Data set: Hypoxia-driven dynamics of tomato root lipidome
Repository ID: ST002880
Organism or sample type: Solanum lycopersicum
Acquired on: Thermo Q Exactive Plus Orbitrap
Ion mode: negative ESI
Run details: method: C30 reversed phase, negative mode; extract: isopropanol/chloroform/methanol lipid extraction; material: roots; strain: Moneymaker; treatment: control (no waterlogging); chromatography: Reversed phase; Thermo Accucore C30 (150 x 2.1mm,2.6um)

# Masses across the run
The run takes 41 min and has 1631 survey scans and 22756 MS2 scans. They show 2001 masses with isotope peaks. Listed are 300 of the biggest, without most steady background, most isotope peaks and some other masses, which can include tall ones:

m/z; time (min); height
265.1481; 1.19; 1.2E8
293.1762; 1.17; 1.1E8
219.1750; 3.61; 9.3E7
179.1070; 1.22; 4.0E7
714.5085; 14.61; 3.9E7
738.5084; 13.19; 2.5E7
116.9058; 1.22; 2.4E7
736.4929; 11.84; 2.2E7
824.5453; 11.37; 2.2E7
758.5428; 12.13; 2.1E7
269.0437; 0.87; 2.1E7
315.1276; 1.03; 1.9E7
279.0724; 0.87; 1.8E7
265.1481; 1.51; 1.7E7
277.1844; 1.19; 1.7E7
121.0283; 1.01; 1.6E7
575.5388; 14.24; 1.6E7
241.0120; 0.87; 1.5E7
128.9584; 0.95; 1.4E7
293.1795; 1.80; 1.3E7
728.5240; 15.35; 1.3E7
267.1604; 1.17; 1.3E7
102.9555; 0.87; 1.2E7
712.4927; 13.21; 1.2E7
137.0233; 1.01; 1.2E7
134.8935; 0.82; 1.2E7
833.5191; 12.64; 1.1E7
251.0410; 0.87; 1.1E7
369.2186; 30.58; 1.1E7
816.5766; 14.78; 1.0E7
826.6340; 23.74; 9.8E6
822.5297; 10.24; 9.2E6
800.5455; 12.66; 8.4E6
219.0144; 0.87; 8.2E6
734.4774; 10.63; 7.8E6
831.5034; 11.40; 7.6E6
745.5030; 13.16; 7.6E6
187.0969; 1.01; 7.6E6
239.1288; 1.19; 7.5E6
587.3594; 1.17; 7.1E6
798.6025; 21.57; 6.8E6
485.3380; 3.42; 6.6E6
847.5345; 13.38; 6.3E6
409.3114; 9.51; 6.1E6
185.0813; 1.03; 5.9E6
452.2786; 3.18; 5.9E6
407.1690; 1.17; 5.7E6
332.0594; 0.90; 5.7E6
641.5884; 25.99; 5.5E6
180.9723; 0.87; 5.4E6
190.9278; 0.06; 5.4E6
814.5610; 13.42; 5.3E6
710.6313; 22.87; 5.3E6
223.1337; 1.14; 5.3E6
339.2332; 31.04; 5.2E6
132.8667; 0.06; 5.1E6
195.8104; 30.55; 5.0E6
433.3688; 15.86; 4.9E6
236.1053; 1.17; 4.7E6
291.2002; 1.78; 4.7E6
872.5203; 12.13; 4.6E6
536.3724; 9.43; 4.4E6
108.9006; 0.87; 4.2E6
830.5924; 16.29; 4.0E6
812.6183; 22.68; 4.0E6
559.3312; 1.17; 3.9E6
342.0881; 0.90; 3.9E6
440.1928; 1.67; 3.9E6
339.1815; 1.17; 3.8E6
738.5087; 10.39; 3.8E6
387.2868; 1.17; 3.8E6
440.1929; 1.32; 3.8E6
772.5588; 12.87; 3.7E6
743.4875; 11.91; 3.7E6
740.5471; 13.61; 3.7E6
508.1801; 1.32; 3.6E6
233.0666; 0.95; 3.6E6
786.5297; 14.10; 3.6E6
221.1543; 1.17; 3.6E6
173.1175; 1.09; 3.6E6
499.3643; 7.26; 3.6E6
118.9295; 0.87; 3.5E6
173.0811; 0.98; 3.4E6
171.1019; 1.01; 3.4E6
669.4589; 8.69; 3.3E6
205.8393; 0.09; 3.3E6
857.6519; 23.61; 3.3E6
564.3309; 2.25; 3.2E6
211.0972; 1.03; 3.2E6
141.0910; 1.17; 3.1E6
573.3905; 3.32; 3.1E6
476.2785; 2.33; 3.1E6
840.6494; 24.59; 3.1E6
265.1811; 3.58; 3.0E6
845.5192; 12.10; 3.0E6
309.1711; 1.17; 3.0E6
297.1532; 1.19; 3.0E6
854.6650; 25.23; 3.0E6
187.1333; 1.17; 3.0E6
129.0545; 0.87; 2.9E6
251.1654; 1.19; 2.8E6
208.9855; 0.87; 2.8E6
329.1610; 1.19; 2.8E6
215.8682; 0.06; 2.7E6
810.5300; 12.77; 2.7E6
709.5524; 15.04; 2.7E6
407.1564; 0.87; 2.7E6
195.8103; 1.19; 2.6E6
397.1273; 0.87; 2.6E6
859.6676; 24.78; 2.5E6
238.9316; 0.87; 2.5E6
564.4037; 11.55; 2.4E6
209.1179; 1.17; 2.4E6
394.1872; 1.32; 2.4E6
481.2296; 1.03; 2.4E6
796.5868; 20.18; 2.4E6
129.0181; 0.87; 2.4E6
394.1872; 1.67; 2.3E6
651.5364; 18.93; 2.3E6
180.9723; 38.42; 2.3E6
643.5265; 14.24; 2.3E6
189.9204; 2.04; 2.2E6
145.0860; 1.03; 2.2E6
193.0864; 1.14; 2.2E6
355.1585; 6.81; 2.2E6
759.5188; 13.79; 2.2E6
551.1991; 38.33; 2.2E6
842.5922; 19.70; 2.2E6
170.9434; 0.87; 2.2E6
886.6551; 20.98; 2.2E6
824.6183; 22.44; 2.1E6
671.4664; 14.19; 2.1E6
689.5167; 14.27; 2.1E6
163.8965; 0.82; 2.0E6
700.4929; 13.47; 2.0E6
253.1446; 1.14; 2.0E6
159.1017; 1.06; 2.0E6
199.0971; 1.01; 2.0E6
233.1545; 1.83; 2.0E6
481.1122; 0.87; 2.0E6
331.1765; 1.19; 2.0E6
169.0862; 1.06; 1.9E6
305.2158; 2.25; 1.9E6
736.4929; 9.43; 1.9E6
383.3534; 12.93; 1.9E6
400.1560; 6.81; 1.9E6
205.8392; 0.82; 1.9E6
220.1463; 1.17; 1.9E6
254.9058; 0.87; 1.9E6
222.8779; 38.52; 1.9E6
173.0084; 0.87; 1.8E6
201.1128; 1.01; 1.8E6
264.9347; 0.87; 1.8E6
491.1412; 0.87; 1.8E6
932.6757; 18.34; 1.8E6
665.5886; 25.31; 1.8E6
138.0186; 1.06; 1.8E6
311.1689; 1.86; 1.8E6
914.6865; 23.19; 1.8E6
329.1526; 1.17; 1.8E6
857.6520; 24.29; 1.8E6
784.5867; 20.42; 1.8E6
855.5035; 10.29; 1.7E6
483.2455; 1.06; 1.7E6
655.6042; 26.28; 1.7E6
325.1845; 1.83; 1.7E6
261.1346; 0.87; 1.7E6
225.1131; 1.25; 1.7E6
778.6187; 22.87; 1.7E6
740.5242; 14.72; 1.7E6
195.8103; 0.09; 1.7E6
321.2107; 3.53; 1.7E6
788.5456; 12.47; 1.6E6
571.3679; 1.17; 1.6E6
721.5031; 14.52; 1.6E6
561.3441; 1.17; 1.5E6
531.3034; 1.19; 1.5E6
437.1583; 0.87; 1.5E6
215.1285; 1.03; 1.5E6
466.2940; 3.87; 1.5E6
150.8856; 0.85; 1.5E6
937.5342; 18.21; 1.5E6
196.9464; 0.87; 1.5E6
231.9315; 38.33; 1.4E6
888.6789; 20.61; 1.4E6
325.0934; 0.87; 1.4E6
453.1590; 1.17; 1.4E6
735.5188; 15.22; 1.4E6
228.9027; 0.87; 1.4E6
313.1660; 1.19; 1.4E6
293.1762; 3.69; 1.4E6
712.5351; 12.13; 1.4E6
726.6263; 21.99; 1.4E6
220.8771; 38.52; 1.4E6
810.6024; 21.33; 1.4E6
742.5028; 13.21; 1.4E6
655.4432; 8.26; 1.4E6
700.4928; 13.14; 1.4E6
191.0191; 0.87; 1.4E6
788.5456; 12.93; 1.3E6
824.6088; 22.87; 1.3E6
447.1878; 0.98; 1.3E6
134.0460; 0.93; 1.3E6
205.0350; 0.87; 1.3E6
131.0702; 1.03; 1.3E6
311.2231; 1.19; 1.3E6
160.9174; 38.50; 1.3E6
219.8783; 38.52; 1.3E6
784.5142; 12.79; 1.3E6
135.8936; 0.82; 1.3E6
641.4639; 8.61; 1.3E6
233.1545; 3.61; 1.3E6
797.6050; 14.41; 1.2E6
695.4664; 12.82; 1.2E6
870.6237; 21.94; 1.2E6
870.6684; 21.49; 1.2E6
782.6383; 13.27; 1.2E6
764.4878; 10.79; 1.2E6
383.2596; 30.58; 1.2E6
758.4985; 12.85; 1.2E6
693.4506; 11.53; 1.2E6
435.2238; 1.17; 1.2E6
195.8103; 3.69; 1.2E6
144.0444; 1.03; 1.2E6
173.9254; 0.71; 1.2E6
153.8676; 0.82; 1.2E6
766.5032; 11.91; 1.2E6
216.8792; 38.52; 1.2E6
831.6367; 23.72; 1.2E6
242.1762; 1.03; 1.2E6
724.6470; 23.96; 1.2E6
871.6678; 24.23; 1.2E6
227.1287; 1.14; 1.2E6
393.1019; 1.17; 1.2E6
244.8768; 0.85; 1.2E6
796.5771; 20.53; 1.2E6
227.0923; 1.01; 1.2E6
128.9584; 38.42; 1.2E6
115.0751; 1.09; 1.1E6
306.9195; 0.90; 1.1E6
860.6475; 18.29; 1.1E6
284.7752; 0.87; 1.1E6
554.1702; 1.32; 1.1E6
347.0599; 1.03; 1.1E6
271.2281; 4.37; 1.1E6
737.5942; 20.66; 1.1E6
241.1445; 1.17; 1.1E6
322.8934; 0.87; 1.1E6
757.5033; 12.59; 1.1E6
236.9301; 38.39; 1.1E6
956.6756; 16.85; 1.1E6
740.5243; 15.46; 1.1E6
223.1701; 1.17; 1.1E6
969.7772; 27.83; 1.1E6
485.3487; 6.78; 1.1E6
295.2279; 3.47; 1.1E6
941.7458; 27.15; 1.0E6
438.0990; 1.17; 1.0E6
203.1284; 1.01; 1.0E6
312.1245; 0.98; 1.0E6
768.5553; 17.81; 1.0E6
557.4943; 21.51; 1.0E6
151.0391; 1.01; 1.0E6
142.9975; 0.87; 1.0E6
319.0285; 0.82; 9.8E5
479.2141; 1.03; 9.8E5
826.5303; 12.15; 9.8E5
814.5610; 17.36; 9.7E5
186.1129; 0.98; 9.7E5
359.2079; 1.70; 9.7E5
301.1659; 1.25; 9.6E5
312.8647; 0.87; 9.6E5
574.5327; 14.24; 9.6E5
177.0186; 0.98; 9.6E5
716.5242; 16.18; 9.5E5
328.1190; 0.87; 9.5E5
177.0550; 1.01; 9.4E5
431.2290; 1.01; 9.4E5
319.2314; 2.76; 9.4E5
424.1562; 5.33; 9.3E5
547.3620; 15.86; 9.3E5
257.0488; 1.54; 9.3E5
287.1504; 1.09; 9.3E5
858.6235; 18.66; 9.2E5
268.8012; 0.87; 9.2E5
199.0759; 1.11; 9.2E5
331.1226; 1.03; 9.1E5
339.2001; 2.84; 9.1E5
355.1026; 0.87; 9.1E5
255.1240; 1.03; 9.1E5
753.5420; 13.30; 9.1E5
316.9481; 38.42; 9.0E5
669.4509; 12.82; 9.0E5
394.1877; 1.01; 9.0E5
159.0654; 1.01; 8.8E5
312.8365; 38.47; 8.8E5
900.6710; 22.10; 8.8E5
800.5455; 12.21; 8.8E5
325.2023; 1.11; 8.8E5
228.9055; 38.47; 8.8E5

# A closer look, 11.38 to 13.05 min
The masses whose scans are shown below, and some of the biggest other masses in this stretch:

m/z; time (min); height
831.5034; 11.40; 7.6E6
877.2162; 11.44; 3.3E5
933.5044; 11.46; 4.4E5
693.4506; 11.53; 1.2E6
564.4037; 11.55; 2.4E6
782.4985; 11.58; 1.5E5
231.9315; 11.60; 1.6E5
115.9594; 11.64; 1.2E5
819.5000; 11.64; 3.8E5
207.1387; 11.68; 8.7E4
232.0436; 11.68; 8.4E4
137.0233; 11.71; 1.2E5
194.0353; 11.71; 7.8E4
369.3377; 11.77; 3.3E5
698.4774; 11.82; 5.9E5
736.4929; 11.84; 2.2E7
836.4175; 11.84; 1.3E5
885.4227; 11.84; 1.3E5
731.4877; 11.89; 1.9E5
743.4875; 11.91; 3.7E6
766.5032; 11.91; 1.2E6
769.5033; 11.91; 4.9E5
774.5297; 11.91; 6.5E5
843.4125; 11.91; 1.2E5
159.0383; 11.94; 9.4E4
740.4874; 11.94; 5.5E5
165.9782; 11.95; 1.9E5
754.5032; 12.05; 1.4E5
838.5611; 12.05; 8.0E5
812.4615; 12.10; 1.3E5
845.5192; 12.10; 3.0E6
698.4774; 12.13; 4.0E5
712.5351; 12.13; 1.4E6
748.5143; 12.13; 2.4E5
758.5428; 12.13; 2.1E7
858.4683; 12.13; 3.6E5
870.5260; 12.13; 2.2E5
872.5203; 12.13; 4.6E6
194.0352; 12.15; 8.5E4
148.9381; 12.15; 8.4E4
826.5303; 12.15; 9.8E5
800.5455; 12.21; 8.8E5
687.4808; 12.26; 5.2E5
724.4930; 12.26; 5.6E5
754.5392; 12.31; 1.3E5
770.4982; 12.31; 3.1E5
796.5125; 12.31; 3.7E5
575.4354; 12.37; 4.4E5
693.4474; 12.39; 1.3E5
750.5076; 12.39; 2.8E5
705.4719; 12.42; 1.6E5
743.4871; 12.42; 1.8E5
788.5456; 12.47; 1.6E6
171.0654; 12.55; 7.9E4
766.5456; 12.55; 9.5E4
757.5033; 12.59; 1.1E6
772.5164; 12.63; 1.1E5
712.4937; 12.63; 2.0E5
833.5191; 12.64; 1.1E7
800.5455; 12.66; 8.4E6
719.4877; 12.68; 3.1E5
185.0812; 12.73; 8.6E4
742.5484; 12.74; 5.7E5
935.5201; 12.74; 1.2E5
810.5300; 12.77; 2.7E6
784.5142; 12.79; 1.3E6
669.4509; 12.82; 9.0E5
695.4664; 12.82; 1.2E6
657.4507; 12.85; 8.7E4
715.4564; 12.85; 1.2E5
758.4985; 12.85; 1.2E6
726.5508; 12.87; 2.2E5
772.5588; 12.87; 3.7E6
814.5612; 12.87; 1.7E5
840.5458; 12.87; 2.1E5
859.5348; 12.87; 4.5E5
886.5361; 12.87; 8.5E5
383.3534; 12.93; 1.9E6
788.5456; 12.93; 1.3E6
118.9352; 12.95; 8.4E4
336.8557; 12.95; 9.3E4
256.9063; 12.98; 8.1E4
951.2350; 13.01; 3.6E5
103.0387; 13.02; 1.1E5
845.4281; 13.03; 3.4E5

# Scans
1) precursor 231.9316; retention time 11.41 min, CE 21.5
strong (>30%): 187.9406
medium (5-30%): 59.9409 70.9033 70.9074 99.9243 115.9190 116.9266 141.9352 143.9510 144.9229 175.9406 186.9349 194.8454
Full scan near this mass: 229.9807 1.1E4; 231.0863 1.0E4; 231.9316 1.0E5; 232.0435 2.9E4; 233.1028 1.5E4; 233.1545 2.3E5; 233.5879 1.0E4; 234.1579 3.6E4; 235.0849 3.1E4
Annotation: Likely inorganic or metal-containing ion.

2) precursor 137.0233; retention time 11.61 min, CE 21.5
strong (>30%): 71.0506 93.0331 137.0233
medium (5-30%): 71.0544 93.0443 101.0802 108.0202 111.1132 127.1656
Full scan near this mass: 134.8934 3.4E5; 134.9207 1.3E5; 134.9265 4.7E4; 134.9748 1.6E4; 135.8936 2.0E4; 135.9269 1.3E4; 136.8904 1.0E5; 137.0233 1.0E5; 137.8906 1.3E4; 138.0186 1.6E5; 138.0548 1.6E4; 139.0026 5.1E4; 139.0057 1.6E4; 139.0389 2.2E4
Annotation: Losses from the precursor: CO2 to 93.0331. No formula scored well. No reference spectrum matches. The spectrum may be mixed.

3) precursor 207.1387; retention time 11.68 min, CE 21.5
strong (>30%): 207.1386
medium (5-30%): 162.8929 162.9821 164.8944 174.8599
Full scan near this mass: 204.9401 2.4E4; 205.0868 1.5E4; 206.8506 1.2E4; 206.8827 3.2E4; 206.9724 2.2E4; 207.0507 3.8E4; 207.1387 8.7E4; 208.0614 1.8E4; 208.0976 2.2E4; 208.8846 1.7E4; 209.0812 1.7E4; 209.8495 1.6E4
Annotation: The ion is C13H19O2-. Possibly formed in the source. The spectrum may be mixed.

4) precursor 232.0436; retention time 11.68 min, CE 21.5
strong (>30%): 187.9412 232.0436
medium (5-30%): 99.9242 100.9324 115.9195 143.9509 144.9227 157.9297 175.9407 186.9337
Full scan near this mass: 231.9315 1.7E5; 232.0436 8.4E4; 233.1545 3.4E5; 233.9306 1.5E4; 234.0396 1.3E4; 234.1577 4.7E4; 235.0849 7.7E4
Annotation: Likely inorganic or metal-containing ion. The spectrum may be mixed.

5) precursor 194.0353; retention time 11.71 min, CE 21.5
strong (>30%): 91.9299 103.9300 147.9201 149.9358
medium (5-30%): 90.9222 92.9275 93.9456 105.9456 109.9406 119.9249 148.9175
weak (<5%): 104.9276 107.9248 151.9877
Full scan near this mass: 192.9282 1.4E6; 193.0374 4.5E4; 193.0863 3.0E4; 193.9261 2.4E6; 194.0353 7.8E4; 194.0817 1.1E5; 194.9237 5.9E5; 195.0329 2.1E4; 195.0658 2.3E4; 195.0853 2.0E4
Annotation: Likely inorganic or metal-containing ion. The spectrum may be mixed.

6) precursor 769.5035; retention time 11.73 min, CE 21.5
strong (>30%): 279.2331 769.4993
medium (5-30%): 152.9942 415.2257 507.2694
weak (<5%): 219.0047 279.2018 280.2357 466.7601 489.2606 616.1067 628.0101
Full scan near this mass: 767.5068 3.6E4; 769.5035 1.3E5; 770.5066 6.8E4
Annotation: No formula scored well. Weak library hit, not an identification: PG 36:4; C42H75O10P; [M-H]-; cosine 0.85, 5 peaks.

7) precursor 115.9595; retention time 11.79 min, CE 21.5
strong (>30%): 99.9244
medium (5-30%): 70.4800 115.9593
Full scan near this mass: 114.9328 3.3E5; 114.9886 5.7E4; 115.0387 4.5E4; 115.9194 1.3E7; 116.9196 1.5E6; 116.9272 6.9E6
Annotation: Likely inorganic or metal-containing ion. A better scan would help confirm this. The spectrum may be mixed.

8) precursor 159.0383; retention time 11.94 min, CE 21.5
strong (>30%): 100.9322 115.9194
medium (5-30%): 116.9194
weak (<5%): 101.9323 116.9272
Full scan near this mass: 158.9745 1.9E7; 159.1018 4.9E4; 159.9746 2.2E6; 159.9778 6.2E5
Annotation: Likely inorganic or metal-containing ion. The spectrum may be mixed.

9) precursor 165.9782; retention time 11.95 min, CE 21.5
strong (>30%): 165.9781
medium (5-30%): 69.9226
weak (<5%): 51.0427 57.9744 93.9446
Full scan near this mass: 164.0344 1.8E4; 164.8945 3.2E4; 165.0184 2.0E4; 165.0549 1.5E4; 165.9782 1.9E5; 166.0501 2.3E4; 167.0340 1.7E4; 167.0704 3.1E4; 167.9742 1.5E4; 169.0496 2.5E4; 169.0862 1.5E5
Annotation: Likely inorganic or metal-containing ion.

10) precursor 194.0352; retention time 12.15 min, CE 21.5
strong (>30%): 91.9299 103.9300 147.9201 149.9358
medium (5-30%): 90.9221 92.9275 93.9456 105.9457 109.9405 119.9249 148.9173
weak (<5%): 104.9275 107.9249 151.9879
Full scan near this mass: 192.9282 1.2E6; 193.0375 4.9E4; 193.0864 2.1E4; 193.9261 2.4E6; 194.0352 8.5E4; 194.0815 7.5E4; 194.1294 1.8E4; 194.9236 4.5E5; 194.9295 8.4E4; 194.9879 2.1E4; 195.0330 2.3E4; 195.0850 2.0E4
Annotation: Likely inorganic or metal-containing ion. The spectrum may be mixed.

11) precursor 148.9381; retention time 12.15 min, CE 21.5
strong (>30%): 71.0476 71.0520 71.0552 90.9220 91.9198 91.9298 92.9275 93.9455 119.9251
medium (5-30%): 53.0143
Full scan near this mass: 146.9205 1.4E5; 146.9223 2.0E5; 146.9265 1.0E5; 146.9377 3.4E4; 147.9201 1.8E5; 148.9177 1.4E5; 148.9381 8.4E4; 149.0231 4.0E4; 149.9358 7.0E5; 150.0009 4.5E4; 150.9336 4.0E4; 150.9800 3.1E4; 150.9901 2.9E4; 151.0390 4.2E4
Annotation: Likely inorganic or metal-containing ion. The spectrum may be mixed.

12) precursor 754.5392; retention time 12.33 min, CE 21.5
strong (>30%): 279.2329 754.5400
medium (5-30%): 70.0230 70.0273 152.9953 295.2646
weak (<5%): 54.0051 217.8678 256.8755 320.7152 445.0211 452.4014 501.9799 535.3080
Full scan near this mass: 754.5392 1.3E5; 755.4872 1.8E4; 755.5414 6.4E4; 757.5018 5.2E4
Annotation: Tentatively the lipid PC 34:3 (C42H78NO8P, [M-H]-). Another ion of the same compound would help confirm this.
Peaks:
152.9953 C3H6O5P-
279.2329 C18H31O2-
295.2646 C19H35O2-
754.5400 C42H77NO8P- precursor

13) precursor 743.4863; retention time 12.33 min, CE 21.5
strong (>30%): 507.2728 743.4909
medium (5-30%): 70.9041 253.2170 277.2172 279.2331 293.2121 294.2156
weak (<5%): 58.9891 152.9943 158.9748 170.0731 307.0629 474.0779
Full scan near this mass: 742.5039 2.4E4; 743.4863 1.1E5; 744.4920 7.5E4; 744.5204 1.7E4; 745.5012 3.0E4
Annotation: Ion C40H72O10P-, likely [M-H]- of C40H73O10P; structure open.
Peaks:
253.2170 C16H29O2-
277.2172 C18H29O2-
279.2331 C18H31O2-
293.2121 C18H29O3-
507.2728 C24H44O9P-
743.4909 C40H72O10P- precursor

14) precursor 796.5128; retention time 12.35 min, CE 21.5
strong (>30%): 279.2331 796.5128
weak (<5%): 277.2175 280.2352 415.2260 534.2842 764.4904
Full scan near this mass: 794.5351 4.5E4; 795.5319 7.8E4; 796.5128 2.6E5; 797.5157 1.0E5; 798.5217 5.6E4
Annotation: Tentative composition C43H75NO10P-. Another ion of the same compound would help confirm this.
Peaks:
279.2331 C18H31O2-
534.2842 C25H45NO9P-
796.5128 C43H75NO10P- precursor

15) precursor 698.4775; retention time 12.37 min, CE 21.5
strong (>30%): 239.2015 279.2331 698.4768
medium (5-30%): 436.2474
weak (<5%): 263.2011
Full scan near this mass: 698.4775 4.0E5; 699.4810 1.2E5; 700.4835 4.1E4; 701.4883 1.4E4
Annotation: Level 3: PE 15:1_18:2 | C38H70NO8P | [M-H]-. Chain lengths come from the fragments; sn-positions and double-bond positions are open.
Peaks:
239.2015 C15H27O2-
263.2011 C17H27O2-
279.2331 C18H31O2-
436.2474 C20H39NO7P-
698.4768 C38H69NO8P- precursor

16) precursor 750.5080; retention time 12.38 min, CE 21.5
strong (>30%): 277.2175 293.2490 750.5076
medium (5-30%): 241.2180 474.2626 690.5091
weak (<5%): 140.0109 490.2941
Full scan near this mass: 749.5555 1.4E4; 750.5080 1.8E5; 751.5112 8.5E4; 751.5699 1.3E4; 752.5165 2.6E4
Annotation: The fragments point to phosphatidylethanolamine: PE 18:3_19:2, C42H74NO8P, [M-H]-. Double-bond positions are not determined.
Peaks:
241.2180 C15H29O2-
277.2175 C18H29O2-
293.2490 C19H33O2-
474.2626 C23H41NO7P-
490.2941 C24H45NO7P-
750.5076 C42H73NO8P- precursor

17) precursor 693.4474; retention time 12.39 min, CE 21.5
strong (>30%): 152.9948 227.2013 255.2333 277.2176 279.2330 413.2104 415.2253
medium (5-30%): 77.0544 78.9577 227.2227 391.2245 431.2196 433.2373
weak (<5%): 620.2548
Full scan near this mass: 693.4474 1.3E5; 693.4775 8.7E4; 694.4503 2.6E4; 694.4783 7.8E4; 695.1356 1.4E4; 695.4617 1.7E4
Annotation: The ion is C39H66O8P-. Likely class: Glycerophospholipids.
Peaks:
152.9948 C3H6O5P-
227.2013 C14H27O2-
255.2333 C16H31O2-
277.2176 C18H29O2-
279.2330 C18H31O2-
391.2245 C19H36O6P-
413.2104 C21H34O6P-
415.2253 C21H36O6P-
431.2196 C21H36O7P-
433.2373 C21H38O7P-

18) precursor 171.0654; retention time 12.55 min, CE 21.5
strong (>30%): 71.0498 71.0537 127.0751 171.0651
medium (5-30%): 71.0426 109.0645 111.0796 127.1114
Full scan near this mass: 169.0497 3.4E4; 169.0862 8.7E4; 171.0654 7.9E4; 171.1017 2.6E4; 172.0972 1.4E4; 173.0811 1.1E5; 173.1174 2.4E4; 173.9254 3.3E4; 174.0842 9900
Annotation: Losses from the precursor: CO2 to 127.0751. No formula scored well. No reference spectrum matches.

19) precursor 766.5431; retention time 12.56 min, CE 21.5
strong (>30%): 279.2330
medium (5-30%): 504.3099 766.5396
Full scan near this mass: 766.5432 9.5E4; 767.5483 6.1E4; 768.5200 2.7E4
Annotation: Ion C43H77NO8P-, likely [M-H]- of C43H78NO8P; structure open.
Peaks:
279.2330 C18H31O2-
504.3099 C25H47NO7P-
766.5396 C43H77NO8P- precursor
Structure candidates, most likely first:
CCCCCC=CCC=CCCCCCCCC(=O)OCC(COP(=O)(O)OCCN(C)C)OC(=O)CCCCCCCC=CCC=CCCCCC as [M-H]- (0.20)
CCCCCC=CCC=CCCCCCCCC(=O)OCC(OC(=O)CCCCCCCC=CCC=CCCCCC)OP(=O)(O)OCC[N+](C)(C)C as [M-H]- (0.04)
other (0.76)

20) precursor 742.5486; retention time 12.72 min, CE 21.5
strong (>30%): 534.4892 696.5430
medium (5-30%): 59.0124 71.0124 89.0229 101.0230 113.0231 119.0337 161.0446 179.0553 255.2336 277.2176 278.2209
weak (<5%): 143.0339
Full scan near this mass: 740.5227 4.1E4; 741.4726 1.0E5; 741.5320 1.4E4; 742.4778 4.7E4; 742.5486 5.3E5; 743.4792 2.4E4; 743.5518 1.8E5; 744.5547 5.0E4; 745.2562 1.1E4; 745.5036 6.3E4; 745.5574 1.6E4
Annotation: The ion is C41H76NO10-.
Peaks:
161.0446 C6H9O5-
179.0553 C6H11O6-
255.2336 C16H31O2-
277.2176 C18H29O2-
534.4892 C34H64NO3-
696.5430 C40H74NO8- (CH2O2 lost)

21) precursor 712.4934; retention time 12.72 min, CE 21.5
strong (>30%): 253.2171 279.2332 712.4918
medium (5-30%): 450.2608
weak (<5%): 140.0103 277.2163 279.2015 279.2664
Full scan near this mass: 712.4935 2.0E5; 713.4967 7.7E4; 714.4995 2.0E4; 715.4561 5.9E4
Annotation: Ion C39H71NO8P-, likely [M-H]- of C39H72NO8P; structure open.
Peaks:
253.2171 C16H29O2-
279.2332 C18H31O2-
712.4918 C39H71NO8P- precursor

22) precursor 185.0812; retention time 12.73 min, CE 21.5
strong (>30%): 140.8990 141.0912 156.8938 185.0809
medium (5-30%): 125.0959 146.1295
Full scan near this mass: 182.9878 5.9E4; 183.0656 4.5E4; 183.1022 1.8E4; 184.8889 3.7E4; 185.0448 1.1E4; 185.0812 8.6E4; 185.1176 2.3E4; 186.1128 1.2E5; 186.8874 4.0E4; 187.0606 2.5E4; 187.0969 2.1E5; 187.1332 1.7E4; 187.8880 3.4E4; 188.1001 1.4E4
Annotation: Losses from the precursor: CO2 to 141.0912. No formula scored well. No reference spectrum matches.

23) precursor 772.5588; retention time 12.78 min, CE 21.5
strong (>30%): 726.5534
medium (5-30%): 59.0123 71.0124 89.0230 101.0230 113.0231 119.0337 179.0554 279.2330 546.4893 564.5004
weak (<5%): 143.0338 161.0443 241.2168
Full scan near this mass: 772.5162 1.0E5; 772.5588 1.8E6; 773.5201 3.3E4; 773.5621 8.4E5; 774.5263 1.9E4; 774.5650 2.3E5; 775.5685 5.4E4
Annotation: The ion is C42H78NO11-.
Peaks:
179.0554 C6H11O6-
279.2330 C18H31O2-
546.4893 C35H64NO3-
564.5004 C35H66NO4-
726.5534 C41H76NO9- (CH2O2 lost)

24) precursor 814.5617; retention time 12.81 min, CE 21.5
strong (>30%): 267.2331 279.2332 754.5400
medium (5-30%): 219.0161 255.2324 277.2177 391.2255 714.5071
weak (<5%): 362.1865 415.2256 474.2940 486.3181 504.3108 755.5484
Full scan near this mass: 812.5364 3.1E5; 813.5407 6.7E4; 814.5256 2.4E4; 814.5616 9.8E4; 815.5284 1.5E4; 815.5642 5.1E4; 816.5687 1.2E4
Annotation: phosphatidylcholine; PC 17:1_18:2; C43H80NO8P; [M+HCOO]-. Double-bond positions are not determined.
Peaks:
255.2324 C16H31O2-
267.2331 C17H31O2-
277.2177 C18H29O2-
279.2332 C18H31O2-
391.2255 C19H36O6P-
714.5071 C39H73NO8P-
754.5400 C42H77NO8P- (C2H4O2 lost)

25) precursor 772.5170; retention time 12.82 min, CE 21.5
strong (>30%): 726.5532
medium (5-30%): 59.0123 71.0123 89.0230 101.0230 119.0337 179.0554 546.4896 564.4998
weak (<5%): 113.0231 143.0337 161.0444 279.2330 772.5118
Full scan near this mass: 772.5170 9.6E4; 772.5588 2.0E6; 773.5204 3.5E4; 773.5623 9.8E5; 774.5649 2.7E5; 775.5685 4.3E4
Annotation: The ion is C41H75NO10P-. A better scan would help confirm this. Some main peaks are unassigned, so the spectrum may be mixed. The spectrum may be mixed.

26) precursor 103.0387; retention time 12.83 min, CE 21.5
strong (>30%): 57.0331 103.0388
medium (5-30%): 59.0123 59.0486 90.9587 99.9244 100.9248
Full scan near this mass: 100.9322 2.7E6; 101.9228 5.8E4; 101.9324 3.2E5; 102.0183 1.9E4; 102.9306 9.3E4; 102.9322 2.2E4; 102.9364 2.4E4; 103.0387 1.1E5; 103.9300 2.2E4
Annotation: Losses from the precursor: CH2O2 to 57.0331. No formula scored well. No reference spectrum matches. The spectrum may be mixed.

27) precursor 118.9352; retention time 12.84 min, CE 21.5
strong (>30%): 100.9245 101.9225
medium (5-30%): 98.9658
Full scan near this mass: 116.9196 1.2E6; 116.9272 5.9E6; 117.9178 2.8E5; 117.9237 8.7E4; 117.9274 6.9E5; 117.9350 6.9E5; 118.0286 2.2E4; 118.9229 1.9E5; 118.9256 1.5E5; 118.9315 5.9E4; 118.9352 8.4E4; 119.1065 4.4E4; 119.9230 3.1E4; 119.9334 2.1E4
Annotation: Likely inorganic or metal-containing ion. A better scan would help confirm this. The spectrum may be mixed.

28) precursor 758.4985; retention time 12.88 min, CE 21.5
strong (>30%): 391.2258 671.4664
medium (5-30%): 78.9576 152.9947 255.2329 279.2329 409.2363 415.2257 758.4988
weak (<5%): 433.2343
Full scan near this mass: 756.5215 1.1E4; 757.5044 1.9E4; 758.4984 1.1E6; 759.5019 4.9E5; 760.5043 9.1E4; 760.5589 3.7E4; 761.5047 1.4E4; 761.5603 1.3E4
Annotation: The ion is C40H73NO10P-. Likely class: Glycerophospholipids.
Peaks:
255.2329 C16H31O2-
279.2329 C18H31O2-
391.2258 C19H36O6P-
409.2363 C19H38O7P-
415.2257 C21H36O6P-
671.4664 C37H68O8P- (C3H5NO2 lost)
758.4988 C40H73NO10P- precursor

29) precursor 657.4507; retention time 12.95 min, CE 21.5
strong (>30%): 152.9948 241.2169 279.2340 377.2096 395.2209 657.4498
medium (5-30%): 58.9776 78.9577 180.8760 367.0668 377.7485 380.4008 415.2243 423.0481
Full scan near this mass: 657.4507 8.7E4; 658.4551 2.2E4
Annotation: phosphatidic acid; PA 15:0_18:2; C36H67O8P; [M-H]-.
Peaks:
241.2169 C15H29O2-
377.2096 C18H34O6P-
395.2209 C18H36O7P-
415.2243 C21H36O6P-
657.4498 C36H66O8P- precursor

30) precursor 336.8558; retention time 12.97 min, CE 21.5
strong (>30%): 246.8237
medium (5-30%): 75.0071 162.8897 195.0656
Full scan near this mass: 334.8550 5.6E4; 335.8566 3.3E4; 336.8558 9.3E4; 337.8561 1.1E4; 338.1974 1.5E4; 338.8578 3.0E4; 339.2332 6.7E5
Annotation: Likely inorganic or metal-containing ion.

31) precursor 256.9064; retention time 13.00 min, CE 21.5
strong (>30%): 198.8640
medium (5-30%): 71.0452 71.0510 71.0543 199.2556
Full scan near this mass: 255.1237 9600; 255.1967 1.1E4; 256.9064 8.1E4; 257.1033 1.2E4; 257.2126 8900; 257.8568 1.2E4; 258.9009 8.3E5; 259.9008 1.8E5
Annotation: Likely inorganic or metal-containing ion.

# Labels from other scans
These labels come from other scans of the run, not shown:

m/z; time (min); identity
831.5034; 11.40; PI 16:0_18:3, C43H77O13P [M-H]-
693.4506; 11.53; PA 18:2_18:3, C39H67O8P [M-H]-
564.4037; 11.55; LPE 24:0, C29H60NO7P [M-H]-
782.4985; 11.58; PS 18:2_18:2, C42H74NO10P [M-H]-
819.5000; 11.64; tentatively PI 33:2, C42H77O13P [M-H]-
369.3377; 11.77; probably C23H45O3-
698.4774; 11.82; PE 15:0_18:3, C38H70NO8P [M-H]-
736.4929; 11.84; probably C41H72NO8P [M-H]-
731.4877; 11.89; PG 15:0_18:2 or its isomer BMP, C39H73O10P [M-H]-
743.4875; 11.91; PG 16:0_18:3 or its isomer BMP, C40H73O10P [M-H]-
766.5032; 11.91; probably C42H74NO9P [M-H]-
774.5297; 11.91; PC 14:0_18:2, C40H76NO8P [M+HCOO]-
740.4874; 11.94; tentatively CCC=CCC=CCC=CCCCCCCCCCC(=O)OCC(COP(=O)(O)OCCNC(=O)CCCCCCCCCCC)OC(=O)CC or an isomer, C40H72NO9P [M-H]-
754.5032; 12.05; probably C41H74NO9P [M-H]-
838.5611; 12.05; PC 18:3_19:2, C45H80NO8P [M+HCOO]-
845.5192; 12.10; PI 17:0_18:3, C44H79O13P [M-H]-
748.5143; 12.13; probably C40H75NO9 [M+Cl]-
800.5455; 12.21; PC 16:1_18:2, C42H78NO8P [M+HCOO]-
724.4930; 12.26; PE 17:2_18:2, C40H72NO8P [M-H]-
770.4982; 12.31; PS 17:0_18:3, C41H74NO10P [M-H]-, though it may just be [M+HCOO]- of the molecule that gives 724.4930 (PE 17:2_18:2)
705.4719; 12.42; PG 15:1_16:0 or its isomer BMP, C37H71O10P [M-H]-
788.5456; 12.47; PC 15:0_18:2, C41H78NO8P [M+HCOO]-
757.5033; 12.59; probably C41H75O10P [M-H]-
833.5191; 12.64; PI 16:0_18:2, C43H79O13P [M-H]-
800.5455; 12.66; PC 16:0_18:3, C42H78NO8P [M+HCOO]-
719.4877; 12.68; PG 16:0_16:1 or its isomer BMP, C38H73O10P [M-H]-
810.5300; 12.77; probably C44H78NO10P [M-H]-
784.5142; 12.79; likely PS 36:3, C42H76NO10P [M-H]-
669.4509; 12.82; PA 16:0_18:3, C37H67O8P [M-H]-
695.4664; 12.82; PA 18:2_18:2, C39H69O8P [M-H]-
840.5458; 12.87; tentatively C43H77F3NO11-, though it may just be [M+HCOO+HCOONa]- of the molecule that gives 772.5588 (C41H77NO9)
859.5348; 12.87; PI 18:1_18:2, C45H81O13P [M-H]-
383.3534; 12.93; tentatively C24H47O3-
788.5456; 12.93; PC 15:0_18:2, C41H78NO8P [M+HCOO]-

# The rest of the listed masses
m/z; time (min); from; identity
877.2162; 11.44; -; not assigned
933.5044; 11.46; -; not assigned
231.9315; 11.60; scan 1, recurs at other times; probably an inorganic or metal-containing ion (perhaps background, or a peak's tail)
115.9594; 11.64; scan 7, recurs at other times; probably an inorganic or metal-containing ion (perhaps background, or a peak's tail)
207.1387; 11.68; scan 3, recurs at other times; probably C13H19O2- (the spectrum may be mixed) (perhaps background, or a peak's tail)
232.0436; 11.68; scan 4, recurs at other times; probably an inorganic or metal-containing ion (perhaps background, or a peak's tail)
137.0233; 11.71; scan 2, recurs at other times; not assigned (perhaps background, or a peak's tail)
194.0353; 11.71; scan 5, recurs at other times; probably an inorganic or metal-containing ion (perhaps background, or a peak's tail)
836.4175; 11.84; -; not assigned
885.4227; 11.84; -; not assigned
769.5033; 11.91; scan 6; not assigned
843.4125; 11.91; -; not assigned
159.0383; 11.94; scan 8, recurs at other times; probably an inorganic or metal-containing ion (perhaps background, or a peak's tail)
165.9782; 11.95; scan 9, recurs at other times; probably an inorganic or metal-containing ion (perhaps background, or a peak's tail)
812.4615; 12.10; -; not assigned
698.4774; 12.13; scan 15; PE 15:1_18:2, C38H70NO8P [M-H]-
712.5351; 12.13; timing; probably [M-H]- of the molecule that gives 748.5143 (C40H75NO9)
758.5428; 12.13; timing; probably [M+HCOO]- of the molecule that gives 748.5143 (C40H75NO9)
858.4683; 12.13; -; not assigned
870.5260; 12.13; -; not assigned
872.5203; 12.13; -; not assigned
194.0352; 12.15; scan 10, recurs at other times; probably an inorganic or metal-containing ion (perhaps background, or a peak's tail)
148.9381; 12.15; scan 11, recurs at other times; probably an inorganic or metal-containing ion (perhaps background, or a peak's tail)
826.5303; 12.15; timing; probably [M+CF3COO]- of the molecule that gives 748.5143 (C40H75NO9)
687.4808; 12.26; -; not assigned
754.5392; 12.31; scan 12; tentatively PC 34:3, C42H78NO8P [M-H]-
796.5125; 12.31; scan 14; tentatively C43H75NO10P-
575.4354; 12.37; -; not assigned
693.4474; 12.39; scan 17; C39H66O8P-
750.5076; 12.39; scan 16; PE 18:3_19:2, C42H74NO8P [M-H]-
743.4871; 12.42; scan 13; probably C40H73O10P [M-H]-
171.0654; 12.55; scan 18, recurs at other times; not assigned (perhaps background, or a peak's tail)
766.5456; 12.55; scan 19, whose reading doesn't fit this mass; not assigned
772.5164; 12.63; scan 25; probably C41H75NO10P- (the spectrum may be mixed)
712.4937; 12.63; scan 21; probably C39H72NO8P [M-H]-
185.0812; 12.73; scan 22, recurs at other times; not assigned (perhaps background, or a peak's tail)
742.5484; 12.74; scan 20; C41H76NO10-
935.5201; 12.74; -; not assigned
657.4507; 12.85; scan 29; PA 15:0_18:2, C36H67O8P [M-H]-
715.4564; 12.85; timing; probably [M+HCOO]- of the molecule that gives 669.4509 (PA 16:0_18:3)
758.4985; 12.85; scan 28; C40H73NO10P-
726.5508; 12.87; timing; probably [M-H]- of the molecule that gives 772.5588 (C41H77NO9)
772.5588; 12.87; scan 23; C42H78NO11-, which with 726.5508 fits [M+HCOO]- of C41H77NO9
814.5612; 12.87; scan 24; PC 17:1_18:2, C43H80NO8P [M+HCOO]-
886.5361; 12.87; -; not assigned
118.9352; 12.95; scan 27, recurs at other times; probably an inorganic or metal-containing ion (perhaps background, or a peak's tail)
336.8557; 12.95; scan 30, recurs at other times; probably an inorganic or metal-containing ion (perhaps background, or a peak's tail)
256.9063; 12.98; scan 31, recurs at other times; probably an inorganic or metal-containing ion (perhaps background, or a peak's tail)
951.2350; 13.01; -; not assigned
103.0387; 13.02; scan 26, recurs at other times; not assigned (perhaps background, or a peak's tail)
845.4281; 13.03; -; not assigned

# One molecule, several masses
- At 12.13 min, 4 masses probably come from one molecule, C40H75NO9: 748.5143 [M+Cl]-, 712.5351 [M-H]-, 758.5428 [M+HCOO]- and 826.5303 [M+CF3COO]-.
- At 12.82 min, 2 masses probably come from one molecule, PA 16:0_18:3 (C37H67O8P): 669.4509 [M-H]- and 715.4564 [M+HCOO]-.
- At 12.87 min, 2 masses probably come from one molecule, C41H77NO9: 772.5588 [M+HCOO]- and 726.5508 [M-H]-.